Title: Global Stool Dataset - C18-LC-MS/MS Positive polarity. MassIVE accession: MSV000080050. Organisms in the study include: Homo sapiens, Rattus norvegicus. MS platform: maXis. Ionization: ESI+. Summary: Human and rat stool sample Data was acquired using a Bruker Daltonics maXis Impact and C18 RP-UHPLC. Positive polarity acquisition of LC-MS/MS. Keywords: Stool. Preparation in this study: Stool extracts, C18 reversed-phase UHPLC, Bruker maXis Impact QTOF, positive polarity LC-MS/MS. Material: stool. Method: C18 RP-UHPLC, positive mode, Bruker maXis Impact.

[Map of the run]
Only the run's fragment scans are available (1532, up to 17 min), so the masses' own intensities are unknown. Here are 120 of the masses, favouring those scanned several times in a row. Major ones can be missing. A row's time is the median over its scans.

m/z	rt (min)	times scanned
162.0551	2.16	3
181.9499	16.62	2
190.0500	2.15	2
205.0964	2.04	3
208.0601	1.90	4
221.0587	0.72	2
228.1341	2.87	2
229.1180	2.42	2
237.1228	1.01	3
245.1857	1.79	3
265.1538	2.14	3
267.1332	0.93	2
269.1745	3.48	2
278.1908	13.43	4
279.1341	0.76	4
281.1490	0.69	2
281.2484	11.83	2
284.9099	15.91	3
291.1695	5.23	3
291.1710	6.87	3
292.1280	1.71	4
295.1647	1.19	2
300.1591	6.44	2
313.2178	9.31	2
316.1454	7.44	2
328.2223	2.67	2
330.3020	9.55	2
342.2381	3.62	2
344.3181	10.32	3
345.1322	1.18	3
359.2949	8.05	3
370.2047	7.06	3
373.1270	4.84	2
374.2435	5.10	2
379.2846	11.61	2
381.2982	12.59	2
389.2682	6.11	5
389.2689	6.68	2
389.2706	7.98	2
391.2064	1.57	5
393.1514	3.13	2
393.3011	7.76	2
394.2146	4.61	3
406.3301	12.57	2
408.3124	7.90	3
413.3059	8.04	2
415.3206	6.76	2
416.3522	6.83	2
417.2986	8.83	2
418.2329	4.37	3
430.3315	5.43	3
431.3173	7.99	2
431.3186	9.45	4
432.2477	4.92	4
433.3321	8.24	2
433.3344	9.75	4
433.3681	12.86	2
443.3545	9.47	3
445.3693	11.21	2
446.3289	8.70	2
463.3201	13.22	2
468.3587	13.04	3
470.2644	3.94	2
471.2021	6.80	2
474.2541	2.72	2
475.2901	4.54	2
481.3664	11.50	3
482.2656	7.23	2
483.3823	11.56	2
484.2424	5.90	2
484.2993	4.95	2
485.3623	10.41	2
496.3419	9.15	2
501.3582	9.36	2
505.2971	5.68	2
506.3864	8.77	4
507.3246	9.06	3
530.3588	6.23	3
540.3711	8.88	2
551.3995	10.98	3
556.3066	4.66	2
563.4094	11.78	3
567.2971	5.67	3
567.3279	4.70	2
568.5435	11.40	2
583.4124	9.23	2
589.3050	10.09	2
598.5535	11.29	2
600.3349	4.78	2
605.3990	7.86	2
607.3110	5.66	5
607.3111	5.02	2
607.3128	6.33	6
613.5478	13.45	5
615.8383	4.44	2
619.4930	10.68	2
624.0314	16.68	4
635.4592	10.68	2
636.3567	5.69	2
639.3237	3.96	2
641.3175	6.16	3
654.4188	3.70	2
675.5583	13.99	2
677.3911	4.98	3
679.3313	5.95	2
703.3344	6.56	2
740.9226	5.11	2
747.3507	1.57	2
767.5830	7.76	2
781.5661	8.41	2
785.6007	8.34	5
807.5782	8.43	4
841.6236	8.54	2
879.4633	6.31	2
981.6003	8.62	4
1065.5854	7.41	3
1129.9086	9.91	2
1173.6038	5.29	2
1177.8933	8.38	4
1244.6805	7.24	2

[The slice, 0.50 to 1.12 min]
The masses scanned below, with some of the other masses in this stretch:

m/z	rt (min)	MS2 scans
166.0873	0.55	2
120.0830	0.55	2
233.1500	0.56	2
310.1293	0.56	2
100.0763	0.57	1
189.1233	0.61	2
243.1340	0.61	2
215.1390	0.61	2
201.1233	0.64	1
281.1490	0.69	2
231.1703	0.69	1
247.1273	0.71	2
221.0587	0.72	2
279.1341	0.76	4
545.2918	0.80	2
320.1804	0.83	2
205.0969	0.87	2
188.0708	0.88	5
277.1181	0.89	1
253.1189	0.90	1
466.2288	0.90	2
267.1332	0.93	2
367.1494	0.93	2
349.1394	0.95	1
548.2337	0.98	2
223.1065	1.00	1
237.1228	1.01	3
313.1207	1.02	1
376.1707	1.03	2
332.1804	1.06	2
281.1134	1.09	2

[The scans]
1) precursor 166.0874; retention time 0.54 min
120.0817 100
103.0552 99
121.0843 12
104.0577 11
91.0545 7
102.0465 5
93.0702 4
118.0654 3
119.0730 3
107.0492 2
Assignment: Phenylalanine, NC(Cc1ccccc1)C(=O)O; C9H11NO2, [M+H]+. No standard was run. Class: Carboxylic acids and derivatives.
Structure candidates for C9H11NO2 [M+H]+, most likely first:
- Phenylalanine, NC(Cc1ccccc1)C(=O)O (0.93)
- other (0.07)
Fragment ions:
- 91.0545 C7H7+ benzyl/tropylium
- 103.0552 C8H7+ (loss of CH5NO2)
- 120.0817 C8H10N+ phenylalanine immonium

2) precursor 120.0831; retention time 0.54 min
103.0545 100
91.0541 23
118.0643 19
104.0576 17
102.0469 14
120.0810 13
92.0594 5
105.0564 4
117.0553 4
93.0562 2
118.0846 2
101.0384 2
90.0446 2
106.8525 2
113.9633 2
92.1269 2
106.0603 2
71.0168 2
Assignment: Composition C8H10N+; not identified further.
Fragment ions:
- 91.0541 C7H7+ (loss of CH3N)
- 103.0545 C8H7+ (loss of NH3)
- 120.0810 C8H10N+ precursor

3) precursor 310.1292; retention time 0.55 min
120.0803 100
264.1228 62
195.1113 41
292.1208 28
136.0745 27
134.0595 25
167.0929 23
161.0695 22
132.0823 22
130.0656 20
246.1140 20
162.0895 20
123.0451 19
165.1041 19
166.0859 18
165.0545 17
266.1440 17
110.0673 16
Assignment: Best ion formula, uncertain: C15H20NO6+.
Fragment ions:
- 120.0803 C8H10N+
- 123.0451 C7H7O2+
- 130.0656 C9H8N+
- 132.0823 C9H10N+
- 134.0595 C8H8NO+
- 136.0745 C8H10NO+
- 165.0545 C9H9O3+
- 166.0859 C9H12NO2+
- 167.0929 C6H15O5+
- 246.1140 C14H16NO3+ (loss of CH2O2 + H2O)
- 264.1228 C14H18NO4+ (loss of CH2O2)
- 292.1208 C15H18NO5+ (loss of H2O)

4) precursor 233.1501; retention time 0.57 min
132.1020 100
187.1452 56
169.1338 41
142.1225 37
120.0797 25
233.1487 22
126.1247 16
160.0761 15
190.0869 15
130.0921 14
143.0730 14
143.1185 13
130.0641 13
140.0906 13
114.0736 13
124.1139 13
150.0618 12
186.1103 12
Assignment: Best ion formula, uncertain: C10H21N2O4+. Class: Carboxylic acids and derivatives.
Structure candidates for C10H20N2O4 [M+H]+, most likely first:
- Threonylleucine, CC(C)CC(NC(=O)C(N)C(C)O)C(=O)O (0.14)
- 2-[(3-amino-2-hydroxybutanoyl)amino]-4-methylpentanoic acid, CC(C)CC(NC(=O)C(O)C(C)N)C(=O)O (0.10)
- Thr-Ile, CCC(C)C(NC(=O)C(N)C(C)O)C(=O)O (0.04)
- other (0.72)
Fragment ions:
- 120.0797 C8H10N+
- 124.1139 C8H14N+
- 130.0641 C9H8N+
- 132.1020 C6H14NO2+
- 142.1225 C8H16NO+ (loss of C2H5NO3)
- 143.1185 C7H15N2O+ (loss of C3H6O3)
- 169.1338 C9H17N2O+ (loss of CH2O2 + H2O)
- 186.1103 C9H16NO3+ (loss of CH5NO)
- 187.1452 C9H19N2O2+ (loss of CH2O2)
- 233.1487 C10H21N2O4+ precursor

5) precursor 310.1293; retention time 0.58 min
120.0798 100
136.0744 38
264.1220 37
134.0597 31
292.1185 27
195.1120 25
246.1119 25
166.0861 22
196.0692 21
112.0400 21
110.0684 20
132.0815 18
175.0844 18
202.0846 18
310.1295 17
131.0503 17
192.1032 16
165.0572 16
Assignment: Best ion formula, uncertain: C15H20NO6+.
Fragment ions:
- 112.0400 C5H6NO2+
- 120.0798 C8H10N+
- 131.0503 C9H7O+
- 132.0815 C9H10N+
- 134.0597 C8H8NO+
- 136.0744 C8H10NO+
- 166.0861 C9H12NO2+
- 192.1032 C11H14NO2+
- 202.0846 C12H12NO2+
- 246.1119 C14H16NO3+ (loss of CH2O2 + H2O)
- 264.1220 C14H18NO4+ (loss of CH2O2)
- 292.1185 C15H18NO5+ (loss of H2O)
- 310.1295 C15H20NO6+ precursor

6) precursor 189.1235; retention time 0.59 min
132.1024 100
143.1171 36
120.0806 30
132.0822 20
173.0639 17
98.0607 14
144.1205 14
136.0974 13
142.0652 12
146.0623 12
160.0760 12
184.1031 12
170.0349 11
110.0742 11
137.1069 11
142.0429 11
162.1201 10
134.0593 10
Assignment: Ion C8H17N2O3+, likely [M+H]+ of C8H16N2O3; structure open.

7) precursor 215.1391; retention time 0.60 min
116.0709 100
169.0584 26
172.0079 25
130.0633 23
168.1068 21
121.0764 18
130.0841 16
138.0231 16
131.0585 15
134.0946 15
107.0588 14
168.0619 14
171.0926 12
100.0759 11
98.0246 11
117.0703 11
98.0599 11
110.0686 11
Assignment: Ion C10H19N2O3+, likely [M+H]+ of C10H18N2O3; structure open. A better scan would help confirm this.
Fragment ions:
- 98.0246 C4H4NO2+
- 98.0599 C5H8NO+
- 100.0759 C5H10NO+
- 107.0588 C6H7N2+
- 116.0709 C5H10NO2+ (loss of C5H9NO)
- 117.0703 C9H9+
- 121.0764 C7H9N2+

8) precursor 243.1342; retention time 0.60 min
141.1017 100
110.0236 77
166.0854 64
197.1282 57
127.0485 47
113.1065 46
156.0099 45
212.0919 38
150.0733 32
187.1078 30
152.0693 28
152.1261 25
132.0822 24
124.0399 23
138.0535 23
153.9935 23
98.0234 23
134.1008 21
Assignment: Best ion formula, uncertain: C11H19N2O4+.
Fragment ions:
- 98.0234 C4H4NO2+
- 110.0236 C5H4NO2+
- 113.1065 C6H13N2+
- 124.0399 C6H6NO2+
- 127.0485 C5H7N2O2+
- 132.0822 C9H10N+
- 138.0535 C7H8NO2+
- 141.1017 C7H13N2O+
- 152.0693 C8H10NO2+ (loss of C3H9NO2)
- 166.0854 C9H12NO2+ (loss of C2H7NO2)
- 187.1078 C8H15N2O3+ (loss of C3H4O)
- 197.1282 C10H17N2O2+ (loss of CH2O2)
- 212.0919 C10H14NO4+ (loss of CH5N)

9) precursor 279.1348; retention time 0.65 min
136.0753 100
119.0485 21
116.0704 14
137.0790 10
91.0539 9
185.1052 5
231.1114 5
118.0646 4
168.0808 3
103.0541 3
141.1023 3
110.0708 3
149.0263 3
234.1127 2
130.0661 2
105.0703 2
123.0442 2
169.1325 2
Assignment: [M+H]+ of C14H18N2O4: tyrosyl-proline, NC(Cc1ccc(O)cc1)C(=O)N1CCCC1C(=O)O, or an isomer much like it. Class: Carboxylic acids and derivatives.
Fragment ions:
- 91.0539 C7H7+
- 116.0704 C5H10NO2+
- 118.0646 C8H8N+
- 119.0485 C8H7O+
- 136.0753 C8H10NO+
- 231.1114 C13H15N2O2+ (loss of CH4O2)

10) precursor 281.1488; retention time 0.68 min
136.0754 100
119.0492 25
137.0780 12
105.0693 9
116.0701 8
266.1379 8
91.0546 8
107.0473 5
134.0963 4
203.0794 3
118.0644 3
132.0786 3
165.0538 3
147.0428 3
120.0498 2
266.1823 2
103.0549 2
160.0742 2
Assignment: Tentative: Tyrosyl-Valine (C14H20N2O4, [M+H]+), CC(C)C(NC(=O)C(N)Cc1ccc(O)cc1)C(=O)O, or a close isomer.
Fragment ions:
- 91.0546 C7H7+
- 116.0701 C5H10NO2+
- 118.0644 C8H8N+
- 119.0492 C8H7O+
- 136.0754 C8H10NO+

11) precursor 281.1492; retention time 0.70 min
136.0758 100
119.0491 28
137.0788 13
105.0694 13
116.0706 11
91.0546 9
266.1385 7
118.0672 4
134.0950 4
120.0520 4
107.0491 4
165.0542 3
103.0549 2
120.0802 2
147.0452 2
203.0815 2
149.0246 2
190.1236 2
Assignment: C14H20N2O4, [M+H]+: Tyrosyl-Valine or an isomer (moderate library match). CC(C)C(NC(=O)C(N)Cc1ccc(O)cc1)C(=O)O. Belongs to Organic acids and derivatives / Carboxylic acids and derivatives.
Fragment ions:
- 91.0546 C7H7+
- 116.0706 C5H10NO2+
- 119.0491 C8H7O+
- 136.0758 C8H10NO+
- 165.0542 C9H9O3+

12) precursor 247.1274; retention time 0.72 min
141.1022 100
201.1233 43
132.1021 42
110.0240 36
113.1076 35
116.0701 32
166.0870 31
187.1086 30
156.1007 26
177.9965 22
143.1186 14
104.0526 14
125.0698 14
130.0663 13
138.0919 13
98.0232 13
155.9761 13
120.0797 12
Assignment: Ion C10H19N2O5+, likely [M+H]+ of C10H18N2O5; structure open. A better scan would help confirm this.
Structure candidates for C10H18N2O5 [M+H]+, most likely first:
- aspartylleucine, CC(C)CC(NC(=O)C(N)CC(=O)O)C(=O)O (0.26)
- Asp-Ile, CCC(C)C(NC(=O)C(N)CC(=O)O)C(=O)O (0.08)
- other (0.66)
Fragment ions:
- 98.0232 C4H4NO2+
- 110.0240 C5H4NO2+
- 113.1076 C6H13N2+
- 116.0701 C5H10NO2+
- 120.0797 C8H10N+
- 125.0698 C6H9N2O+
- 130.0663 C9H8N+
- 132.1021 C6H14NO2+
- 138.0919 C8H12NO+
- 141.1022 C7H13N2O+
- 143.1186 C7H15N2O+
- 156.1007 C8H14NO2+ (loss of C2H5NO3)
- 166.0870 C9H12NO2+
- 187.1086 C8H15N2O3+ (loss of C2H4O2)
- 201.1233 C9H17N2O3+ (loss of CH2O2)

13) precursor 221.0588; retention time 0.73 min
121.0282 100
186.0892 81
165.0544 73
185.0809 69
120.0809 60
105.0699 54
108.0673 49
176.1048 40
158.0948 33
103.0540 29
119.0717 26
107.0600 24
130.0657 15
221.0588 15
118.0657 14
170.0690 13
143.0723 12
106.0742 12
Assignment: Best ion formula, uncertain: C10H10ClN4+.
Structure candidates for C10H9ClN4 [M+H]+, most likely first:
- 4-N-(6-chloropyridazin-3-yl)benzene-1,4-diamine, Nc1ccc(Nc2ccc(Cl)nn2)cc1 (0.38)
- 4-N-(5-chloropyrimidin-2-yl)benzene-1,4-diamine, Nc1ccc(Nc2ncc(Cl)cn2)cc1 (0.04)
- other (0.58)
Fragment ions:
- 103.0540 C8H7+
- 105.0699 C8H9+
- 107.0600 C6H7N2+
- 118.0657 C8H8N+
- 120.0809 C8H10N+
- 130.0657 C9H8N+ (loss of CH2ClN3)
- 185.0809 C10H9N4+ (loss of HCl)
- 221.0588 C10H10ClN4+ precursor

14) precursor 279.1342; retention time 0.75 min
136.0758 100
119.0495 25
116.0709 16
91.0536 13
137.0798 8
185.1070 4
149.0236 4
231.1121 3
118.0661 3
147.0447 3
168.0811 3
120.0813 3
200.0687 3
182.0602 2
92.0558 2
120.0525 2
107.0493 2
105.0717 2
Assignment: Tentative: tyrosyl-proline (C14H18N2O4, [M+H]+), NC(Cc1ccc(O)cc1)C(=O)N1CCCC1C(=O)O, or a close isomer.
Fragment ions:
- 91.0536 C7H7+
- 116.0709 C5H10NO2+
- 118.0661 C8H8N+
- 119.0495 C8H7O+
- 136.0758 C8H10NO+
- 147.0447 C9H7O2+

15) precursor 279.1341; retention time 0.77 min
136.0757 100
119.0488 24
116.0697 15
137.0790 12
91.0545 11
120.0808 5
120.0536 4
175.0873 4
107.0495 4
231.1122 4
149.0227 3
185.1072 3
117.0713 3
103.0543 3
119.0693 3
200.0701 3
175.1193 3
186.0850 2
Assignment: [M+H]+ of C14H18N2O4: tyrosyl-proline, NC(Cc1ccc(O)cc1)C(=O)N1CCCC1C(=O)O, or an isomer much like it.
Fragment ions:
- 91.0545 C7H7+
- 107.0495 C7H7O+
- 116.0697 C5H10NO2+
- 119.0488 C8H7O+
- 120.0808 C8H10N+
- 136.0757 C8H10NO+
- 175.0873 C10H11N2O+
- 231.1122 C13H15N2O2+ (loss of CH4O2)

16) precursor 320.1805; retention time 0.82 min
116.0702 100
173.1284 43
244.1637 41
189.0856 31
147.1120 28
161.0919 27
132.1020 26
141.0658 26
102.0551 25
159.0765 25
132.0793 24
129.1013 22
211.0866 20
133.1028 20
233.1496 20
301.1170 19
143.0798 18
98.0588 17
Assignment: Fragments with one fitting formula: 116.0702 C5H10NO2+, 102.0551 C4H8NO2+. No formula scored well. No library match.

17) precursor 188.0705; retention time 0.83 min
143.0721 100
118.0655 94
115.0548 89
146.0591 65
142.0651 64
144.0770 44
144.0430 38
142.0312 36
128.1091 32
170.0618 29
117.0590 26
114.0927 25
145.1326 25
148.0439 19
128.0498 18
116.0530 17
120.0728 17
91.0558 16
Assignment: Composition C11H10NO2+; not identified further.
Fragment ions:
- 91.0558 C7H7+ (loss of C4H3NO2)
- 115.0548 C9H7+ (loss of C2H3NO2)
- 118.0655 C8H8N+ (loss of C3H2O2)
- 128.0498 C9H6N+ (loss of C2H4O2)
- 142.0651 C10H8N+ (loss of CH2O2)
- 144.0430 C9H6NO+ (loss of C2H4O)
- 146.0591 C9H8NO+ (loss of C2H2O)
- 170.0618 C11H8NO+ (loss of H2O)

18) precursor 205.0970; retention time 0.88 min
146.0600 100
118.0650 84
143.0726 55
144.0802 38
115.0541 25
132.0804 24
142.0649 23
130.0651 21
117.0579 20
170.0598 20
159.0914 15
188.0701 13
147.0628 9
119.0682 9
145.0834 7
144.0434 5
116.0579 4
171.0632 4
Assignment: Tryptophan, C11H12N2O2, [M+H]+, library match (level 2). SMILES NC(Cc1c[nH]c2ccccc12)C(=O)O. Belongs to Indoles and derivatives.
Fragment ions:
- 115.0541 C9H7+ (loss of C2H6N2O2)
- 118.0650 C8H8N+ from *c1c[nH]c2ccccc12
- 130.0651 C9H8N+ indolylmethyl (quinolinium)
- 132.0804 C9H10N+ from *Cc1c[nH]c2ccccc12
- 142.0649 C10H8N+ (loss of CH5NO2)
- 144.0802 C10H10N+ (loss of CH3NO2)
- 146.0600 C9H8NO+ (loss of C2H5NO)
- 159.0914 C10H11N2+ tryptophan immonium
- 170.0598 C11H8NO+ (loss of H2O + NH3)
- 188.0701 C11H10NO2+ (loss of NH3)

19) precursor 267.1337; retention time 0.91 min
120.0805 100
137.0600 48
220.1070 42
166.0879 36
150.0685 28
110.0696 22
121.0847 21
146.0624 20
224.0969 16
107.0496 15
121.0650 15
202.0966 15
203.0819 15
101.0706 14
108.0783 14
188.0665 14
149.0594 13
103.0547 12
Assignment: Best ion formula, uncertain: C13H19N2O4+. A better scan would help confirm this.
Fragment ions:
- 101.0706 C4H9N2O+
- 103.0547 C8H7+
- 107.0496 C7H7O+
- 120.0805 C8H10N+
- 121.0650 C8H9O+
- 137.0600 C8H9O2+
- 149.0594 C9H9O2+
- 166.0879 C9H12NO2+
- 203.0819 C11H11N2O2+

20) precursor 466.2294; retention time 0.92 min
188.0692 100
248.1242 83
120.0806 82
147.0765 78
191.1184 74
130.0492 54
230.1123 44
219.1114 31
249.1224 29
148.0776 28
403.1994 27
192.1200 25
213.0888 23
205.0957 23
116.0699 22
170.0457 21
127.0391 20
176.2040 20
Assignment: Best ion formula, uncertain: C21H32N5O7+.
Fragment ions:
- 116.0699 C5H10NO2+
- 120.0806 C8H10N+
- 127.0391 C6H7O3+
- 130.0492 C5H8NO3+
- 147.0765 C5H11N2O3+
- 191.1184 C11H15N2O+
- 248.1242 C9H18N3O5+
- 403.1994 C20H27N4O5+ (loss of CH5NO2)

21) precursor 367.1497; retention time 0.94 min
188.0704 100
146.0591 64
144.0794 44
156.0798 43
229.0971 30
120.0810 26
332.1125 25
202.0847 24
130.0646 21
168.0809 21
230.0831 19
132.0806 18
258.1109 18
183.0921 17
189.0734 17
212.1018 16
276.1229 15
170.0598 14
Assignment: Formula C17H22N2O7, ion [M+H]+. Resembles 1-beta-D-Glucopyranosyl-L-tryptophan (NC(Cc1cn(C2OC(CO)C(O)C(O)C2O)c2ccccc12)C(=O)O) but not peak for peak; possibly an isomer. Belongs to Nucleosides, nucleotides, and analogues > Nucleoside and nucleotide analogues.
Fragment ions:
- 130.0646 C9H8N+
- 132.0806 C9H10N+
- 144.0794 C10H10N+
- 146.0591 C9H8NO+
- 156.0798 C11H10N+
- 168.0809 C12H10N+
- 170.0598 C11H8NO+
- 183.0921 C12H11N2+
- 188.0704 C11H10NO2+
- 202.0847 C12H12NO2+
- 229.0971 C13H13N2O2+
- 230.0831 C13H12NO3+
- 258.1109 C15H16NO3+
- 276.1229 C15H18NO4+ (loss of C2H5NO3)
- 332.1125 C17H18NO6+ (loss of H2O + NH3)

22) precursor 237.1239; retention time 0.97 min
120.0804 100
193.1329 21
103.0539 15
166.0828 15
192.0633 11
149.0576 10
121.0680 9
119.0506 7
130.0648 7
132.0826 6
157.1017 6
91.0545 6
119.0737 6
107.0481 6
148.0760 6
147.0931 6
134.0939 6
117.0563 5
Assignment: Ion C12H17N2O3+, likely [M+H]+ of C12H16N2O3; structure open. Class: Carboxylic acids and derivatives.
Structure candidates for C12H16N2O3 [M+H]+, most likely first:
- beta-Ala-Phe, NCCC(=O)NC(Cc1ccccc1)C(=O)O (0.40)
- other (0.60)
Fragment ions:
- 91.0545 C7H7+
- 103.0539 C8H7+
- 107.0481 C7H7O+
- 117.0563 C5H9O3+
- 119.0506 C8H7O+
- 120.0804 C8H10N+
- 130.0648 C9H8N+
- 132.0826 C9H10N+
- 147.0931 C9H11N2+ (loss of C3H6O3)
- 148.0760 C9H10NO+ (loss of C3H7NO2)
- 193.1329 C11H17N2O+ (loss of CO2)

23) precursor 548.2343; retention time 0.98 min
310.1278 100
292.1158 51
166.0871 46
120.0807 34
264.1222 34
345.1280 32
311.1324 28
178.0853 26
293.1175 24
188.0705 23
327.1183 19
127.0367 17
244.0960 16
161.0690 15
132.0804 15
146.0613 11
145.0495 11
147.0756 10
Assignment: Best ion formula, uncertain: C24H38NO13+.
Fragment ions:
- 120.0807 C8H10N+
- 132.0804 C9H10N+
- 145.0495 C6H9O4+
- 146.0613 C9H8NO+
- 166.0871 C9H12NO2+
- 178.0853 C10H12NO2+
- 188.0705 C11H10NO2+
- 244.0960 C14H14NO3+
- 264.1222 C14H18NO4+
- 310.1278 C15H20NO6+

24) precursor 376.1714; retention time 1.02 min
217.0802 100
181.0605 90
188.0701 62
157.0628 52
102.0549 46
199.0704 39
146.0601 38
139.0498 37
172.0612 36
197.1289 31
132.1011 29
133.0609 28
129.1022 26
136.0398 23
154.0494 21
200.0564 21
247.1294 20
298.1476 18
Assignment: Neutral losses: C5H7NO3 to 247.1294. Fragments with one fitting formula: 102.0549 C4H8NO2+. No formula scored well. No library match.

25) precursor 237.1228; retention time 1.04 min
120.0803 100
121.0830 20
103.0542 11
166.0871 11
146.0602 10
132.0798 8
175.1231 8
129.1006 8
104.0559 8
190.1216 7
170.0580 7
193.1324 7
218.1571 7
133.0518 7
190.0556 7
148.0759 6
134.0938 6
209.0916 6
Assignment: Best ion formula, uncertain: C12H17N2O3+. Class: Carboxylic acids and derivatives.
Structure candidates for C12H16N2O3 [M+H]+, most likely first:
- beta-Ala-Phe, NCCC(=O)NC(Cc1ccccc1)C(=O)O (0.15)
- other (0.85)
Fragment ions:
- 103.0542 C8H7+
- 120.0803 C8H10N+
- 129.1006 C6H13N2O+
- 132.0798 C9H10N+
- 146.0602 C9H8NO+ (loss of C3H9NO2)
- 148.0759 C9H10NO+ (loss of C3H7NO2)
- 166.0871 C9H12NO2+ (loss of C3H5NO)
- 175.1231 C11H15N2+ (loss of CH2O3)
- 193.1324 C11H17N2O+ (loss of CO2)
- 209.0916 C10H13N2O3+ (loss of C2H4)

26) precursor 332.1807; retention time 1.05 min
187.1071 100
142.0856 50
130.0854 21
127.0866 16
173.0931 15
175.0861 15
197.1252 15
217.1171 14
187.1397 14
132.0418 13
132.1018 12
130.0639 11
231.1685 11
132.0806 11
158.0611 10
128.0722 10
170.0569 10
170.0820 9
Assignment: Best ion formula, uncertain: C14H26N3O6+.
Fragment ions:
- 127.0866 C6H11N2O+
- 128.0722 C6H10NO2+
- 130.0639 C9H8N+
- 130.0854 C6H12NO2+
- 132.0806 C9H10N+
- 132.1018 C6H14NO2+
- 142.0856 C7H12NO2+
- 158.0611 C10H8NO+
- 170.0569 C6H8N3O3+
- 170.0820 C8H12NO3+
- 173.0931 C7H13N2O3+
- 175.0861 C10H11N2O+
- 187.1071 C8H15N2O3+
- 217.1171 C9H17N2O4+
- 231.1685 C11H23N2O3+

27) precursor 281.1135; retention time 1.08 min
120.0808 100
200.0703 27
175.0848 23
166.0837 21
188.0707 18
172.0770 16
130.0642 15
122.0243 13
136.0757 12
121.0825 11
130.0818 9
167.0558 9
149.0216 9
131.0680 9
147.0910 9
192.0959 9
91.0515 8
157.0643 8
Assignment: [M+H]+ of C13H16N2O5; probably Asp-Phe, NC(CC(=O)O)C(=O)NC(Cc1ccccc1)C(=O)O or a near isomer. Class: Carboxylic acids and derivatives.
Fragment ions:
- 91.0515 C2H7N2O2+
- 120.0808 C8H10N+
- 122.0243 C6H4NO2+
- 130.0642 C9H8N+
- 136.0757 C8H10NO+
- 147.0910 C9H11N2+
- 149.0216 C8H5O3+
- 157.0643 C11H9O+
- 172.0770 C11H10NO+
- 188.0707 C11H10NO2+ (loss of C2H7NO3)
- 200.0703 C12H10NO2+

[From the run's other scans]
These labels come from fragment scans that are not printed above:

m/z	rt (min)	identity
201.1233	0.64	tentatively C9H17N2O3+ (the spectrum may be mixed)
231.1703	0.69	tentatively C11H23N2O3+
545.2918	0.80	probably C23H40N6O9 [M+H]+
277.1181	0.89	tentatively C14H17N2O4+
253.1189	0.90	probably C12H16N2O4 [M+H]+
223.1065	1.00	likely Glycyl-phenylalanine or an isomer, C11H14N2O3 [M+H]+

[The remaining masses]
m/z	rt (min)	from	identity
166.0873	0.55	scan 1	Phenylalanine, C9H11NO2 [M+H]+
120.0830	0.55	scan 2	C8H10N+
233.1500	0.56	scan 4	tentatively C10H21N2O4+
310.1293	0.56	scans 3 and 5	tentatively C15H20NO6+
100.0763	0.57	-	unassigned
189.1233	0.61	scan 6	probably C8H16N2O3 [M+H]+
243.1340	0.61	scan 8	tentatively C11H19N2O4+
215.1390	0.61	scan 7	probably C10H18N2O3 [M+H]+
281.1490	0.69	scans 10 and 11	tentatively Tyrosyl-Valine or an isomer, C14H20N2O4 [M+H]+
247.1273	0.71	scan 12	probably C10H18N2O5 [M+H]+
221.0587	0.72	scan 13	tentatively C10H10ClN4+
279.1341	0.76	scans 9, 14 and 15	tyrosyl-proline or an isomer, C14H18N2O4 [M+H]+
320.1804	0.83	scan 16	unassigned
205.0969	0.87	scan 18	putatively Tryptophan, C11H12N2O2 [M+H]+
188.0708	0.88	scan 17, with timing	probably [M+H-NH3]+ of the molecule that gives 205.0969 (putatively Tryptophan)
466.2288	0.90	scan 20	tentatively C21H32N5O7+
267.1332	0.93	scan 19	tentatively C13H19N2O4+
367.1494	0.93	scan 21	tentatively 1-beta-D-Glucopyranosyl-L-tryptophan or an isomer, C17H22N2O7 [M+H]+
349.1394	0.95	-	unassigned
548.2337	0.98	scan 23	tentatively C24H38NO13+
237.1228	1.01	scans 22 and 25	probably C12H16N2O3 [M+H]+
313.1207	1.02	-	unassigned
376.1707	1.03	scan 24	unassigned
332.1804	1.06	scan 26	tentatively C14H26N3O6+
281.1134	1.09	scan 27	likely Asp-Phe or an isomer, C13H16N2O5 [M+H]+

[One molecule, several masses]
- At 0.87 min, 2 masses probably come from one molecule, putatively Tryptophan (C11H12N2O2): 205.0969 [M+H]+ and 188.0708 [M+H-NH3]+.